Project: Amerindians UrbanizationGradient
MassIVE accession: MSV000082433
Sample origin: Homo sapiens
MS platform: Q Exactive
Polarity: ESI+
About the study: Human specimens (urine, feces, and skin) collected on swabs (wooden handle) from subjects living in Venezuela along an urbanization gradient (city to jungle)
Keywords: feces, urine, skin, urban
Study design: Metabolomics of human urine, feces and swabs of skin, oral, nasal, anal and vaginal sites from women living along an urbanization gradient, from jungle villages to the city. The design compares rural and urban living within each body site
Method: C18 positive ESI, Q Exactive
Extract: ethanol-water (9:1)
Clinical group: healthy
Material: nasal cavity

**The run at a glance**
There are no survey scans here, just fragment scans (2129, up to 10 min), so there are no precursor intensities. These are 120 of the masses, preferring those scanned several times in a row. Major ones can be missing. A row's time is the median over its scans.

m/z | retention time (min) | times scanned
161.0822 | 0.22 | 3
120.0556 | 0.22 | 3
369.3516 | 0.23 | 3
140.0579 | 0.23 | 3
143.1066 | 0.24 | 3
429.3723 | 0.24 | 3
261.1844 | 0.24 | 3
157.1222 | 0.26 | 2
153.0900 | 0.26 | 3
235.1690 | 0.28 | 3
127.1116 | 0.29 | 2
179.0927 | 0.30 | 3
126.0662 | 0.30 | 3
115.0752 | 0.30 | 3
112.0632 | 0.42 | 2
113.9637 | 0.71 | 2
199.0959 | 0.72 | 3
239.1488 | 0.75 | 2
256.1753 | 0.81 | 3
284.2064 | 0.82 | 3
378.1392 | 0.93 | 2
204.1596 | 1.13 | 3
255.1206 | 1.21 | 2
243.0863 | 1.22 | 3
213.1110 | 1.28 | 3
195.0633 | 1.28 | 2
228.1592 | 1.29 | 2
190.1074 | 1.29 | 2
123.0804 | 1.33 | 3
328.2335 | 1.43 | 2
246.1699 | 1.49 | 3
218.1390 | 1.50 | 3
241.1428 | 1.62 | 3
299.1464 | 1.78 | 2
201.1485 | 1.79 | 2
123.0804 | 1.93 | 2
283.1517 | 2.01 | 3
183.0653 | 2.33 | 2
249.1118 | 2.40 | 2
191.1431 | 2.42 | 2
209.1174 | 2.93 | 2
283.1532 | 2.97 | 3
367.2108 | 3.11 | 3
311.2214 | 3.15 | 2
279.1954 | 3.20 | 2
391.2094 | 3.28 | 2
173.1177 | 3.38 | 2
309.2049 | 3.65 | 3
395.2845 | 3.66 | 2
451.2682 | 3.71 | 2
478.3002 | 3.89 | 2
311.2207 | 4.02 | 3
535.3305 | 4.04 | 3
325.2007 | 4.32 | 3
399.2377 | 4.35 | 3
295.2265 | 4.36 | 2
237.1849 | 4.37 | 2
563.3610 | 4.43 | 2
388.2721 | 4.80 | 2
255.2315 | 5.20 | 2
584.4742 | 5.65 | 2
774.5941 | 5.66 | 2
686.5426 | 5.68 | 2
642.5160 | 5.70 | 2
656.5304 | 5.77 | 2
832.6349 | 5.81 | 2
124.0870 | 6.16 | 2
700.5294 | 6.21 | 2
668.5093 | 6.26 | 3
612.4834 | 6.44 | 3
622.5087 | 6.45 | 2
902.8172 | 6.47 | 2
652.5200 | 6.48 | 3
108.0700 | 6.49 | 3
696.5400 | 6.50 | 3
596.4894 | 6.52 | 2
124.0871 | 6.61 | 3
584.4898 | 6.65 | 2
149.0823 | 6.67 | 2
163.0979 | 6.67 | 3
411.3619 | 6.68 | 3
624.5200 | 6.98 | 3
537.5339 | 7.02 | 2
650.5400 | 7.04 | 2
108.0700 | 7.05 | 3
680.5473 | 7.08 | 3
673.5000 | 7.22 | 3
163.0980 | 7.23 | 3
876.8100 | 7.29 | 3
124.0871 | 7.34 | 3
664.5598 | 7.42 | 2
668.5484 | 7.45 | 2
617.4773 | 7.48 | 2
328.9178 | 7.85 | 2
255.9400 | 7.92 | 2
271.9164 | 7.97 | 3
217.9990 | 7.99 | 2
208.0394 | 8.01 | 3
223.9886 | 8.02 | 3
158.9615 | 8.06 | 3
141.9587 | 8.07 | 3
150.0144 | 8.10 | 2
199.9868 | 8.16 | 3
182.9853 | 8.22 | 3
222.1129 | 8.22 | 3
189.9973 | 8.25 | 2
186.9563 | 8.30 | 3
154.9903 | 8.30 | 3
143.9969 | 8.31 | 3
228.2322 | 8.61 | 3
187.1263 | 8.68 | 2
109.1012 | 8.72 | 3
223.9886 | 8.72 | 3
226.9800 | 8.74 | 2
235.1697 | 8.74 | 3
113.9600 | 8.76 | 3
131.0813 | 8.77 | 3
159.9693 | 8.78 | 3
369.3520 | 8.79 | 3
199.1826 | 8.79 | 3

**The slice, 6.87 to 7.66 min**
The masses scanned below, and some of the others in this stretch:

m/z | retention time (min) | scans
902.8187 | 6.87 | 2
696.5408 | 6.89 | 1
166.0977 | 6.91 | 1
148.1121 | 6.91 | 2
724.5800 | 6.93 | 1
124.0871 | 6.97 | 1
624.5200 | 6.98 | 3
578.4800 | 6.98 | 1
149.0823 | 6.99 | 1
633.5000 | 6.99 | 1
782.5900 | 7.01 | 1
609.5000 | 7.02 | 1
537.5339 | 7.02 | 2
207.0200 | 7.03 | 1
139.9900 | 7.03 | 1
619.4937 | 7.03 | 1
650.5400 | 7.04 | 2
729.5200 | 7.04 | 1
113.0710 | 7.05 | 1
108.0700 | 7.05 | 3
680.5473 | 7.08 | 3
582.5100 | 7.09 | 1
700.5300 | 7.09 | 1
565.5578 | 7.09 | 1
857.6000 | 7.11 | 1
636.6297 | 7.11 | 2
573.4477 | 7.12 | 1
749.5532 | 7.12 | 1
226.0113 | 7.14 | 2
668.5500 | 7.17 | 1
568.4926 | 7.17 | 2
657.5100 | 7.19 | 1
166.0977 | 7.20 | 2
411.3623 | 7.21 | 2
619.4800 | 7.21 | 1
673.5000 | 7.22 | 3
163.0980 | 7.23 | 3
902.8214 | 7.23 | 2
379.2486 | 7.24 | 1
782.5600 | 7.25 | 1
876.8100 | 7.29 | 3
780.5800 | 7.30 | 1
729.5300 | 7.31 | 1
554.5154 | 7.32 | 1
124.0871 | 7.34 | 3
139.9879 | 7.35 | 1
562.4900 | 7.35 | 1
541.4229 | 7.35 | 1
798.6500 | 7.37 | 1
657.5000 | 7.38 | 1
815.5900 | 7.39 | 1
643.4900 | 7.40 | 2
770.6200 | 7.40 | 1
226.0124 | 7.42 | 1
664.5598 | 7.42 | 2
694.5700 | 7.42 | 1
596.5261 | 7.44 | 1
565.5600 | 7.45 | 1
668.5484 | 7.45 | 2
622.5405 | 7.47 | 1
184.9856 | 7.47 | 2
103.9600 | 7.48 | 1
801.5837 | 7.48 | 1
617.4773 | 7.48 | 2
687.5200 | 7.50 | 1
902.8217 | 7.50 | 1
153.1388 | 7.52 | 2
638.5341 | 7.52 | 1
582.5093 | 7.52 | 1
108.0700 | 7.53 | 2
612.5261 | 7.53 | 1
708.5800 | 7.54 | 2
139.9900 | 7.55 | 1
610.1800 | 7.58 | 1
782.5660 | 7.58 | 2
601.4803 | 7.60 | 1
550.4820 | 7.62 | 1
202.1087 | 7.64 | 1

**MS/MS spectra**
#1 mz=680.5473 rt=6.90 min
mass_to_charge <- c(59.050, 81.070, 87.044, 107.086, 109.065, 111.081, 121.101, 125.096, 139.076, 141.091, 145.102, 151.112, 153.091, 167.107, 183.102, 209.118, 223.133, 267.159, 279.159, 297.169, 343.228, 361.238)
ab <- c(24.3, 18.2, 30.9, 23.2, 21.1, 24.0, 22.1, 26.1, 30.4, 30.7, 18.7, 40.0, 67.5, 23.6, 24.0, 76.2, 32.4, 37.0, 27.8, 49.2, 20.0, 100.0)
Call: Tentative formulas, best first: C40H74NO7+ 0.64. If right, neutral C40H73NO7, [M+H]+. Under C40H74NO7+: fragment formulas: 361.238 C22H33O4+, 343.228 C22H31O3+, 297.169 C16H25O5+, 279.159 C16H23O4+, 267.159 C15H23O4+, 223.133 C13H19O3+, 209.118 C12H17O3+, 183.102 C10H15O3+, 167.107 C10H15O2+, 153.091 C9H13O2+, 151.112 C10H15O+, 145.102 C11H13+, 141.091 C8H13O2+, 139.076 C8H11O2+, 111.081 C7H11O+, 109.065 C7H9O+, 107.086 C8H11+, 87.044 C4H7O2+, 81.070 C6H9+, 59.050 C3H7O+.

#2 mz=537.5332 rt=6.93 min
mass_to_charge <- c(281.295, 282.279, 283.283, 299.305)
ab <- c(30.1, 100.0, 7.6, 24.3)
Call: Tentatively N-[2-(hexadecanoylamino)ethyl]hexadecanamide, CCCCCCCCCCCCCCCC(=O)NCCNC(=O)CCCCCCCCCCCCCCC or a related isomer (C34H68N2O2, [M+H]+). Likely class: Fatty Acyls.
Assigned peaks: m/z 299.305 C18H39N2O+; m/z 282.279 C18H36NO+; m/z 281.295 C18H37N2+

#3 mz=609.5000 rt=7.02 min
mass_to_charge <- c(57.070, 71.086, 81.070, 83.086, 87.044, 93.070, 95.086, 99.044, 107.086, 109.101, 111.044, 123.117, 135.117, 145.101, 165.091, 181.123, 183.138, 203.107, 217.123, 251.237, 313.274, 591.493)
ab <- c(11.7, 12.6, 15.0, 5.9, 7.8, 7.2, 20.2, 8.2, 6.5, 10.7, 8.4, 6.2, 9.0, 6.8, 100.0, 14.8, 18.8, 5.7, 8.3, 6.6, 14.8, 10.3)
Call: By mass alone: 145.101 C11H13+, 135.117 C10H15+, 123.117 C9H15+, 111.044 C6H7O2+, 109.101 C8H13+, 107.086 C8H11+, 99.044 C5H7O2+, 95.086 C7H11+, 93.070 C7H9+, 87.044 C4H7O2+, 83.086 C6H11+, 81.070 C6H9+, 71.086 C5H11+, 57.070 C4H9+. Tentative formulas, best first: C39H65N2O3+ 0.24; C37H70O4P+ 0.19.

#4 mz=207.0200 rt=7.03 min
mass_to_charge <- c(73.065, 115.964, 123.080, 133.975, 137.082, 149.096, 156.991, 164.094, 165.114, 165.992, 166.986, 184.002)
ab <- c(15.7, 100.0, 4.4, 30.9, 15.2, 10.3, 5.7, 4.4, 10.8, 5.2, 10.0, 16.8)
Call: Not annotated.

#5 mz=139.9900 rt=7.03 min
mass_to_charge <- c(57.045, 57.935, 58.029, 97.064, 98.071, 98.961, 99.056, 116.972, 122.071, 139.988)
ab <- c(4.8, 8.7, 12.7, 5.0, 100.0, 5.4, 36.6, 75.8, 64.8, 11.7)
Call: Unknown.

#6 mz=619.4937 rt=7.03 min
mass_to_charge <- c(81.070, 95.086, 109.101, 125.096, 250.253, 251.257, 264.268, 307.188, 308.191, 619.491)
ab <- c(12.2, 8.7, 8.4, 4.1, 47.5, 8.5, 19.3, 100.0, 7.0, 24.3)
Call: Best ion formula, uncertain: C36H68NaO6+.
Assigned peaks: m/z 619.491 precursor; m/z 307.188 C16H28NaO4+; m/z 109.101 C8H13+; m/z 95.086 C7H11+; m/z 81.070 C6H9+

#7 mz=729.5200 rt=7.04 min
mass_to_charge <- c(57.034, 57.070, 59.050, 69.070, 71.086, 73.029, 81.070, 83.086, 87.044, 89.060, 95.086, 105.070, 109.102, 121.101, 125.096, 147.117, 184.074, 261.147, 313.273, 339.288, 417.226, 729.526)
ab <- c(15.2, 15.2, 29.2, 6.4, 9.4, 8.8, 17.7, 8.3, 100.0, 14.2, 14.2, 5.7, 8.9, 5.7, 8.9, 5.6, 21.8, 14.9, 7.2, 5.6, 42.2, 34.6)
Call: By mass alone: 147.117 C11H15+, 109.102 C8H13+, 105.070 C8H9+, 95.086 C7H11+, 89.060 C4H9O2+, 87.044 C4H7O2+, 83.086 C6H11+, 81.070 C6H9+, 73.029 C3H5O2+, 71.086 C5H11+, 69.070 C5H9+, 59.050 C3H7O+, 57.070 C4H9+, 57.034 C3H5O+.

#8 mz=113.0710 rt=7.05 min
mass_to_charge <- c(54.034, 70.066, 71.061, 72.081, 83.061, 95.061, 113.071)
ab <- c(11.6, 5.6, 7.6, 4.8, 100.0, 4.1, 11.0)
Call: C5H9N2O+; most likely C5H8N2O as [M+H]+. No structure assigned.
Assigned peaks: m/z 113.071 precursor; m/z 95.061 C5H7N2+ (H2O lost); m/z 83.061 C4H7N2+ (CH2O lost); m/z 71.061 C3H7N2+ (C2H2O lost); m/z 70.066 C4H8N+ (HNCO lost); m/z 54.034 C3H4N+ (C2H5NO lost)

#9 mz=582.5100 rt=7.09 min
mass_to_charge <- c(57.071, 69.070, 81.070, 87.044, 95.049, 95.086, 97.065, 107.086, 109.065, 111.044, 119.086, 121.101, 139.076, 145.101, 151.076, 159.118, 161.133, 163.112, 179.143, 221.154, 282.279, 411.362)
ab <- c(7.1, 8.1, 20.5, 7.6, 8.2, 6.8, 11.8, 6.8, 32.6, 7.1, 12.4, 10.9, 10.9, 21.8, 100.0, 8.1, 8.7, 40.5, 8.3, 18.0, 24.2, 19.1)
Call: Formula only (level 4): ion C35H68NO5+; adduct uncertain.
Assigned peaks: m/z 282.279 C18H36NO+; m/z 221.154 C14H21O2+; m/z 179.143 C12H19O+; m/z 163.112 C11H15O+; m/z 161.133 C12H17+; m/z 159.118 C12H15+; m/z 151.076 C9H11O2+; m/z 145.101 C11H13+; m/z 139.076 C8H11O2+; m/z 119.086 C9H11+; m/z 111.044 C6H7O2+; m/z 109.065 C7H9O+; m/z 107.086 C8H11+; m/z 97.065 C6H9O+; m/z 95.086 C7H11+; m/z 95.049 C6H7O+; m/z 87.044 C4H7O2+; m/z 81.070 C6H9+; m/z 69.070 C5H9+; m/z 57.071 C4H9+

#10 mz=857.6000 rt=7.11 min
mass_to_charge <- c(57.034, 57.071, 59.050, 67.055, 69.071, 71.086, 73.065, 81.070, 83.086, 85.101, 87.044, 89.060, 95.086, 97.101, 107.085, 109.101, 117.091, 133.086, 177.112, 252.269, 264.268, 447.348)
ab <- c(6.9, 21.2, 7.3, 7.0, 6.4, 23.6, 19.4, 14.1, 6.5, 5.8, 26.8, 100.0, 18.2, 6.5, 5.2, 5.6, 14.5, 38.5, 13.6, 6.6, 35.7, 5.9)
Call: By mass alone: 117.091 C6H13O2+, 109.101 C8H13+, 107.085 C8H11+, 97.101 C7H13+, 95.086 C7H11+, 89.060 C4H9O2+, 87.044 C4H7O2+, 85.101 C6H13+, 83.086 C6H11+, 81.070 C6H9+, 73.065 C4H9O+, 71.086 C5H11+, 69.071 C5H9+, 67.055 C5H7+, 59.050 C3H7O+, 57.071 C4H9+, 57.034 C3H5O+.

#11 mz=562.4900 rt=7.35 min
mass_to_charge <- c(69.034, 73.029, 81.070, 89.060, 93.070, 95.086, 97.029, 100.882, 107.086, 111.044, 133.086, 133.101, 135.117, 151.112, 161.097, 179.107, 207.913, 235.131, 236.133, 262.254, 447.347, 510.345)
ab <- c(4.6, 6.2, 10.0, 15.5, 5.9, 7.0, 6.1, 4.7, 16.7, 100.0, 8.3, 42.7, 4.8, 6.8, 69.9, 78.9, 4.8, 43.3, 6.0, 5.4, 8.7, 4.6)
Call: By mass alone: 151.112 C10H15O+, 111.044 C6H7O2+, 107.086 C8H11+, 97.029 C5H5O2+, 95.086 C7H11+, 93.070 C7H9+, 89.060 C4H9O2+, 81.070 C6H9+, 73.029 C3H5O2+.

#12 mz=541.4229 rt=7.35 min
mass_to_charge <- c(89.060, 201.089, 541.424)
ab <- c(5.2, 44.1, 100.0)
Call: By mass alone: 89.060 C4H9O2+. Tentative formulas, best first: C33H58NaO4+ 0.08.

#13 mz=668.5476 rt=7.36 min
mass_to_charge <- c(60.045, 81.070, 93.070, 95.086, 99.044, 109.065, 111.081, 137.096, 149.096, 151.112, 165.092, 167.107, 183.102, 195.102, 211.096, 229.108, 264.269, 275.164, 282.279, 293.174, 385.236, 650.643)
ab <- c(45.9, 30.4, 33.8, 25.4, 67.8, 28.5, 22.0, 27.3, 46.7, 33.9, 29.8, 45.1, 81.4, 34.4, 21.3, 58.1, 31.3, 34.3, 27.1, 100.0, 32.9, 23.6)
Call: Tentative formulas, best first: C39H74NO7+ 0.60. If right, neutral C39H73NO7, [M+H]+. Under C39H74NO7+: peaks explained: 293.174 C17H25O4+, 282.279 C18H36NO+, 275.164 C17H23O3+, 264.269 C18H34N+, 229.108 C11H17O5+, 211.096 C11H15O4+, 195.102 C11H15O3+, 183.102 C10H15O3+, 167.107 C10H15O2+, 165.092 C10H13O2+, 151.112 C10H15O+, 149.096 C10H13O+, 137.096 C9H13O+, 111.081 C7H11O+, 109.065 C7H9O+, 99.044 C5H7O2+, 95.086 C7H11+, 93.070 C7H9+, 81.070 C6H9+, 60.045 C2H6NO+.

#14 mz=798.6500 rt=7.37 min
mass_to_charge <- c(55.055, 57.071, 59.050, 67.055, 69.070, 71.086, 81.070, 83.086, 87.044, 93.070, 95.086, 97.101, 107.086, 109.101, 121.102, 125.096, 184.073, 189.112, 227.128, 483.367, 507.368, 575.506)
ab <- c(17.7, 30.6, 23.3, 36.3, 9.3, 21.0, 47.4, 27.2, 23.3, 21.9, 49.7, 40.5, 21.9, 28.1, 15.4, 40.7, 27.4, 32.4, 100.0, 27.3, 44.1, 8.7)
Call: C46H88NO9+; most likely C46H84O9 as [M+NH4]+. No structure assigned.
Assigned peaks: m/z 575.506 C37H67O4+; m/z 483.367 C28H51O6+; m/z 227.128 C12H19O4+; m/z 189.112 C9H17O4+; m/z 109.101 C8H13+; m/z 107.086 C8H11+; m/z 97.101 C7H13+; m/z 95.086 C7H11+; m/z 93.070 C7H9+; m/z 87.044 C4H7O2+; m/z 83.086 C6H11+; m/z 81.070 C6H9+; m/z 71.086 C5H11+; m/z 69.070 C5H9+; m/z 67.055 C5H7+; m/z 59.050 C3H7O+; m/z 57.071 C4H9+; m/z 55.055 C4H7+

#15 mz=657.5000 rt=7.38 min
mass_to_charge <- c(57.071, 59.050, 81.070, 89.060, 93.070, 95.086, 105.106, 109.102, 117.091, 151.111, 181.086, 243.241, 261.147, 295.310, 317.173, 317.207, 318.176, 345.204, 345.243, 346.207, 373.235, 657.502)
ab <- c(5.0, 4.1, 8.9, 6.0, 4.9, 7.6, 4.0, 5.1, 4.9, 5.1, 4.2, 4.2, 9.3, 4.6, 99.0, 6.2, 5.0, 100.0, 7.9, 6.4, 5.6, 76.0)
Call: By mass alone: 109.102 C8H13+, 95.086 C7H11+, 89.060 C4H9O2+, 81.070 C6H9+, 57.071 C4H9+.

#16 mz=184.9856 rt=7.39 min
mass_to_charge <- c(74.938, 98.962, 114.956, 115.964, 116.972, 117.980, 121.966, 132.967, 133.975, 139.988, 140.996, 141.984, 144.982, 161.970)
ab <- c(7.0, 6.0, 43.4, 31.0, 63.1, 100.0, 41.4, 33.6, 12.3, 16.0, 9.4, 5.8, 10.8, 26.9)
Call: Likely inorganic or metal-containing ion.

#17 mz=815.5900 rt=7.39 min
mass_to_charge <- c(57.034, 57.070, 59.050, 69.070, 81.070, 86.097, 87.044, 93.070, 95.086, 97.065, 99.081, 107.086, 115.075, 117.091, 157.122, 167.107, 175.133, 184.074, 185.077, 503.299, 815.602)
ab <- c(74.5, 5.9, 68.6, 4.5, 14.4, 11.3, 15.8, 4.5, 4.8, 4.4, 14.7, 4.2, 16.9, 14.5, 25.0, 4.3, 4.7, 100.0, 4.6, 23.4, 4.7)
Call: By mass alone: 117.091 C6H13O2+, 115.075 C6H11O2+, 99.081 C6H11O+, 87.044 C4H7O2+, 86.097 C5H12N+, 81.070 C6H9+, 59.050 C3H7O+, 57.070 C4H9+, 57.034 C3H5O+.

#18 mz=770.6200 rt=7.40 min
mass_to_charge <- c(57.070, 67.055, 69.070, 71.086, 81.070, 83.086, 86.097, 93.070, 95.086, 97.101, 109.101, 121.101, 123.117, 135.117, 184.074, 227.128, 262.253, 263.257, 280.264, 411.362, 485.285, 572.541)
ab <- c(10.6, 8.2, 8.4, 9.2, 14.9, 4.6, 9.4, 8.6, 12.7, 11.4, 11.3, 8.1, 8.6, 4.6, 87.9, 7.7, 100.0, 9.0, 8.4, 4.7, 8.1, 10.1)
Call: By mass alone: 123.117 C9H15+, 109.101 C8H13+, 97.101 C7H13+, 95.086 C7H11+, 93.070 C7H9+, 86.097 C5H12N+, 81.070 C6H9+, 71.086 C5H11+, 69.070 C5H9+, 67.055 C5H7+, 57.070 C4H9+.

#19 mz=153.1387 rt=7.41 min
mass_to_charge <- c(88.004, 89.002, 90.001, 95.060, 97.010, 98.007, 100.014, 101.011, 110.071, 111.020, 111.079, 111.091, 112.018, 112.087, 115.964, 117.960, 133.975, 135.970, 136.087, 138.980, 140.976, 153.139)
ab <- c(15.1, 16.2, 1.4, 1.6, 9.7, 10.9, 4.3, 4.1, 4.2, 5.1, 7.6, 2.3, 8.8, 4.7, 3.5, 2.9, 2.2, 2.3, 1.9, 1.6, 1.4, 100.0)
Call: The ion is C9H17N2+. A better scan would help confirm this.

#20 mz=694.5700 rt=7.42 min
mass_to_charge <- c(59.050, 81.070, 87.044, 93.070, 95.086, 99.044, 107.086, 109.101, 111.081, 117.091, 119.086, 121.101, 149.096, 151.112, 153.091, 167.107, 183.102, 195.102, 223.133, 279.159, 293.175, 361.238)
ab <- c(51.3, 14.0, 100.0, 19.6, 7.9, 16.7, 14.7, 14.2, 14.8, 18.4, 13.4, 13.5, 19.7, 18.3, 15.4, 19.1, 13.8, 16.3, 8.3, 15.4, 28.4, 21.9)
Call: By mass alone: 149.096 C10H13O+, 119.086 C9H11+, 117.091 C6H13O2+, 111.081 C7H11O+, 109.101 C8H13+, 107.086 C8H11+, 99.044 C5H7O2+, 95.086 C7H11+, 93.070 C7H9+, 87.044 C4H7O2+, 81.070 C6H9+, 59.050 C3H7O+.

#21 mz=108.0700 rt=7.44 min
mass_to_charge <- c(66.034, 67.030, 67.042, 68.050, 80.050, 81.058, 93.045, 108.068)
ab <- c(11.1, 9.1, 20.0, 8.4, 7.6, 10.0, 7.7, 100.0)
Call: By mass alone: 93.045 C5H5N2+, 80.050 C5H6N+, 68.050 C4H6N+, 67.030 C3H3N2+, 66.034 C4H4N+.

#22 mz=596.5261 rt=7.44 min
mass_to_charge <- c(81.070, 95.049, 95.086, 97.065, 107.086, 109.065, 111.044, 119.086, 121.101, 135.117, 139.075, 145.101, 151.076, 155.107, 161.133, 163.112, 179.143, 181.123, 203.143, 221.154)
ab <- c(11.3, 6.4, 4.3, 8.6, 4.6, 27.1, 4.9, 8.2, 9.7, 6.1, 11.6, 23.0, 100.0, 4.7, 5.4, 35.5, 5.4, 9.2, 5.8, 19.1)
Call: Best ion formula, uncertain: C36H70NO5+. A better scan would help confirm this.
Assigned peaks: m/z 221.154 C14H21O2+; m/z 203.143 C14H19O+; m/z 181.123 C11H17O2+; m/z 179.143 C12H19O+; m/z 163.112 C11H15O+; m/z 161.133 C12H17+; m/z 155.107 C9H15O2+; m/z 151.076 C9H11O2+; m/z 145.101 C11H13+; m/z 139.075 C8H11O2+; m/z 135.117 C10H15+; m/z 119.086 C9H11+; m/z 111.044 C6H7O2+; m/z 109.065 C7H9O+; m/z 107.086 C8H11+; m/z 97.065 C6H9O+; m/z 95.086 C7H11+; m/z 95.049 C6H7O+; m/z 81.070 C6H9+

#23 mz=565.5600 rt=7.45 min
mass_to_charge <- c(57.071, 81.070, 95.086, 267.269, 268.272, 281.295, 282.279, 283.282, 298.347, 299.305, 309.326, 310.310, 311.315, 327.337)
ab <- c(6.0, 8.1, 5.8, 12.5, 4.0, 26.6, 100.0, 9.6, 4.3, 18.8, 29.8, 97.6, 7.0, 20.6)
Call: By mass alone: 95.086 C7H11+, 81.070 C6H9+, 57.071 C4H9+.

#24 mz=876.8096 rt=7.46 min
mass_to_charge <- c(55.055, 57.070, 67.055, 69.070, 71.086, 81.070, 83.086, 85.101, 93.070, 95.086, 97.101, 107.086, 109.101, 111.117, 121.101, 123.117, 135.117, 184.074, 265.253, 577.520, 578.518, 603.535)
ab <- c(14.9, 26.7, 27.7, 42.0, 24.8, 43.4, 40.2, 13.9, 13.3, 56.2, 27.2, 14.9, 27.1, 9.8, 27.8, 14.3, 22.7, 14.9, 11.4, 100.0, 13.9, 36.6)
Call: By mass alone: 135.117 C10H15+, 123.117 C9H15+, 111.117 C8H15+, 109.101 C8H13+, 107.086 C8H11+, 97.101 C7H13+, 95.086 C7H11+, 93.070 C7H9+, 85.101 C6H13+, 83.086 C6H11+, 81.070 C6H9+, 71.086 C5H11+, 69.070 C5H9+, 67.055 C5H7+, 57.070 C4H9+, 55.055 C4H7+.

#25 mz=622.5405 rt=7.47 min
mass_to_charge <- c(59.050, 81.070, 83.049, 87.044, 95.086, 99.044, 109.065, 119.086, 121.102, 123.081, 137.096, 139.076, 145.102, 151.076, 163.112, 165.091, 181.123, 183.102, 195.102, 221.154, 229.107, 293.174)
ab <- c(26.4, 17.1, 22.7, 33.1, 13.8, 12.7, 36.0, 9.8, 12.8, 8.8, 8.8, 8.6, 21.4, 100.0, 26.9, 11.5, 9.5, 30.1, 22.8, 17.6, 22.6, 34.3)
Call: Best ion formula, uncertain: C38H72NO5+.
Assigned peaks: m/z 293.174 C17H25O4+; m/z 229.107 C11H17O5+; m/z 221.154 C14H21O2+; m/z 195.102 C11H15O3+; m/z 183.102 C10H15O3+; m/z 181.123 C11H17O2+; m/z 165.091 C10H13O2+; m/z 163.112 C11H15O+; m/z 151.076 C9H11O2+; m/z 145.102 C11H13+; m/z 139.076 C8H11O2+; m/z 137.096 C9H13O+; m/z 119.086 C9H11+; m/z 109.065 C7H9O+; m/z 99.044 C5H7O2+; m/z 95.086 C7H11+; m/z 87.044 C4H7O2+; m/z 83.049 C5H7O+; m/z 81.070 C6H9+; m/z 59.050 C3H7O+

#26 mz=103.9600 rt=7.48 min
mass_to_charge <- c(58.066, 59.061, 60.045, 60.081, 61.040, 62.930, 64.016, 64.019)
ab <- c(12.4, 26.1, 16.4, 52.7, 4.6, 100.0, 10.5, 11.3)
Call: Not annotated.

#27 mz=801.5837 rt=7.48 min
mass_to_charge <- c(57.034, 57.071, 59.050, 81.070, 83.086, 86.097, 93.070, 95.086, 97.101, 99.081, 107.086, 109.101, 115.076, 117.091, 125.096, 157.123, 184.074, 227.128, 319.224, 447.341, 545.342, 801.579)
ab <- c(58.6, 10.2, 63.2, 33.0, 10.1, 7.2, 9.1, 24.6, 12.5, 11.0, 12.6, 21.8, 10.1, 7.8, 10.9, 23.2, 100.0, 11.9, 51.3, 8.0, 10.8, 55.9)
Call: By mass alone: 157.123 C9H17O2+, 115.076 C6H11O2+, 109.101 C8H13+, 107.086 C8H11+, 99.081 C6H11O+, 97.101 C7H13+, 95.086 C7H11+, 93.070 C7H9+, 86.097 C5H12N+, 83.086 C6H11+, 81.070 C6H9+, 59.050 C3H7O+, 57.071 C4H9+, 57.034 C3H5O+.

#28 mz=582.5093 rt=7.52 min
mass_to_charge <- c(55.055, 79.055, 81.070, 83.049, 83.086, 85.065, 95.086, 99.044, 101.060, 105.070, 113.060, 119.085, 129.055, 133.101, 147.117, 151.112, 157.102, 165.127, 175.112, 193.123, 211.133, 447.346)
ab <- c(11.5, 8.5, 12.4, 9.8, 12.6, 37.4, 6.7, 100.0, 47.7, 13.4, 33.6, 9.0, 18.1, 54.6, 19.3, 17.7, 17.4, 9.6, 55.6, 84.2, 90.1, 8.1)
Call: Best ion formula, uncertain: C35H68NO5+. This ion alone may not settle the call.
Assigned peaks: m/z 211.133 C12H19O3+; m/z 193.123 C12H17O2+; m/z 175.112 C12H15O+; m/z 165.127 C11H17O+; m/z 157.102 C12H13+; m/z 151.112 C10H15O+; m/z 147.117 C11H15+; m/z 129.055 C6H9O3+; m/z 119.085 C9H11+; m/z 113.060 C6H9O2+; m/z 105.070 C8H9+; m/z 101.060 C5H9O2+; m/z 99.044 C5H7O2+; m/z 95.086 C7H11+; m/z 85.065 C5H9O+; m/z 83.086 C6H11+; m/z 83.049 C5H7O+; m/z 81.070 C6H9+; m/z 79.055 C6H7+; m/z 55.055 C4H7+

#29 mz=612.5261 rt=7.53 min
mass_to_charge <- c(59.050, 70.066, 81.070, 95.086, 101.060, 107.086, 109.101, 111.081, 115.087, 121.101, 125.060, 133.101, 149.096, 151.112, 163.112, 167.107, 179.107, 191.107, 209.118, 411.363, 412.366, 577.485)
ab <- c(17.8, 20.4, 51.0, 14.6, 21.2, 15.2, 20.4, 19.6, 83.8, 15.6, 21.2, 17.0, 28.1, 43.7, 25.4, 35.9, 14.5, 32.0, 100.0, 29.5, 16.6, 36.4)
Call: By mass alone: 163.112 C11H15O+, 151.112 C10H15O+, 149.096 C10H13O+, 115.087 C5H11N2O+, 111.081 C7H11O+, 109.101 C8H13+, 107.086 C8H11+, 101.060 C5H9O2+, 95.086 C7H11+, 81.070 C6H9+, 70.066 C4H8N+, 59.050 C3H7O+.

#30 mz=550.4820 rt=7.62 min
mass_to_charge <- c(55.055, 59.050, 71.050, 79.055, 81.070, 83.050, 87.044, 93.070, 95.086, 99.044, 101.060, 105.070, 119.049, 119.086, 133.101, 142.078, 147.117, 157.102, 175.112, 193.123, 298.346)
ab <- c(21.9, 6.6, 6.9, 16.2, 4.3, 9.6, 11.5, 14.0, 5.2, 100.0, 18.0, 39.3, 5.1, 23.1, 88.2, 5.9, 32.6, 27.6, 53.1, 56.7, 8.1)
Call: Formula only (level 4): ion C34H64NO4+; adduct uncertain.
Assigned peaks: m/z 298.346 C20H44N+; m/z 193.123 C12H17O2+; m/z 175.112 C12H15O+; m/z 157.102 C12H13+; m/z 147.117 C11H15+; m/z 119.086 C9H11+; m/z 119.049 C8H7O+; m/z 105.070 C8H9+; m/z 101.060 C5H9O2+; m/z 99.044 C5H7O2+; m/z 95.086 C7H11+; m/z 93.070 C7H9+; m/z 87.044 C4H7O2+; m/z 83.050 C5H7O+; m/z 81.070 C6H9+; m/z 79.055 C6H7+; m/z 71.050 C4H7O+; m/z 59.050 C3H7O+; m/z 55.055 C4H7+

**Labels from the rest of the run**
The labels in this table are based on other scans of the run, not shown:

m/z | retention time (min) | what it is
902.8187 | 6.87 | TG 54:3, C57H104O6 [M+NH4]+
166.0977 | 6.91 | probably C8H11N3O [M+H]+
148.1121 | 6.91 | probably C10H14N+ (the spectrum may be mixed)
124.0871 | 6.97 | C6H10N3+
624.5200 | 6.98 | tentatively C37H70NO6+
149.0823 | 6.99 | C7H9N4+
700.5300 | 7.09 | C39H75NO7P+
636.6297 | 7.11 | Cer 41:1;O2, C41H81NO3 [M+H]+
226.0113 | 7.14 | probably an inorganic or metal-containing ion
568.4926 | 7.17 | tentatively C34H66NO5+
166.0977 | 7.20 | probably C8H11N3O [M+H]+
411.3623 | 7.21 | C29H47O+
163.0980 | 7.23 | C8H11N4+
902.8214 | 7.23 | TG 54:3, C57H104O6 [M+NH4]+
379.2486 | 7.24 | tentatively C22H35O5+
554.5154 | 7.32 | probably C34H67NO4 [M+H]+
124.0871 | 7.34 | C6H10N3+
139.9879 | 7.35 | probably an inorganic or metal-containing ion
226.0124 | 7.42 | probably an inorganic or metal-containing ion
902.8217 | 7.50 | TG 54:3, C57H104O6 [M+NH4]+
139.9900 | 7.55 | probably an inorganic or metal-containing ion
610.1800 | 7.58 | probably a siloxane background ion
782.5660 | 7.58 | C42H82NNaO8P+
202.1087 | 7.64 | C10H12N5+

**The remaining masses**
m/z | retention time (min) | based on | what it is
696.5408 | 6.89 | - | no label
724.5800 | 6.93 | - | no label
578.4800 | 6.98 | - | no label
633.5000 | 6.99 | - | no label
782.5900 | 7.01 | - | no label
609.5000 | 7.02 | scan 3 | no label
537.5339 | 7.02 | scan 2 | tentatively N-[2-(hexadecanoylamino)ethyl]hexadecanamide or an isomer, C34H68N2O2 [M+H]+, usually a lab contaminant
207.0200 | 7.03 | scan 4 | no label
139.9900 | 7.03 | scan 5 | no label
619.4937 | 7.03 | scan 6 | tentatively C36H68NaO6+
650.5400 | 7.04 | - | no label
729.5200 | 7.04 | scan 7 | no label
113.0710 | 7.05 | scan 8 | probably C5H8N2O [M+H]+
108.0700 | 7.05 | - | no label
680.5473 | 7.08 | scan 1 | no label
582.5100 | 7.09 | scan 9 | C35H68NO5+
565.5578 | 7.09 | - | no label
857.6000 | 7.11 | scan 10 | no label
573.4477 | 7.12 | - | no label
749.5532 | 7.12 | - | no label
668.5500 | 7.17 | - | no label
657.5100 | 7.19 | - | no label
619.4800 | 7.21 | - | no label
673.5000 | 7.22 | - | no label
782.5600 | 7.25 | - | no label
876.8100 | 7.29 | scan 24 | no label
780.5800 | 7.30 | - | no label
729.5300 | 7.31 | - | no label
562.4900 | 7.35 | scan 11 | no label
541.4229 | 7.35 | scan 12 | no label
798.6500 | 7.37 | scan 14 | probably C46H84O9 [M+NH4]+
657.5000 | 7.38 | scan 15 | no label
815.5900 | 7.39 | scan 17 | no label
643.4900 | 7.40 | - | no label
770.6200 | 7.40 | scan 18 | no label
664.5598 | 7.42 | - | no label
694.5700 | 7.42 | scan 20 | no label
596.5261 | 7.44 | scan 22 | tentatively C36H70NO5+
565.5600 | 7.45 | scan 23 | no label
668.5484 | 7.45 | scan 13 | no label
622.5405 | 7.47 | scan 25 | tentatively C38H72NO5+
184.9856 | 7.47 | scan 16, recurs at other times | probably an inorganic or metal-containing ion (perhaps background, or a peak's tail)
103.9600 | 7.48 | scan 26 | no label
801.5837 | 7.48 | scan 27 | no label
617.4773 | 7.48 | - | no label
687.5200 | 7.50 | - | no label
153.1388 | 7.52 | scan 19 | probably C9H17N2+
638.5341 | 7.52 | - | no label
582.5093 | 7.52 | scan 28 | tentatively C35H68NO5+
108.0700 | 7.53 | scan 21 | no label
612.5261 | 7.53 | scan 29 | no label
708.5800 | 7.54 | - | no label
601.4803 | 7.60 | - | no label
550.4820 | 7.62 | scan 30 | C34H64NO4+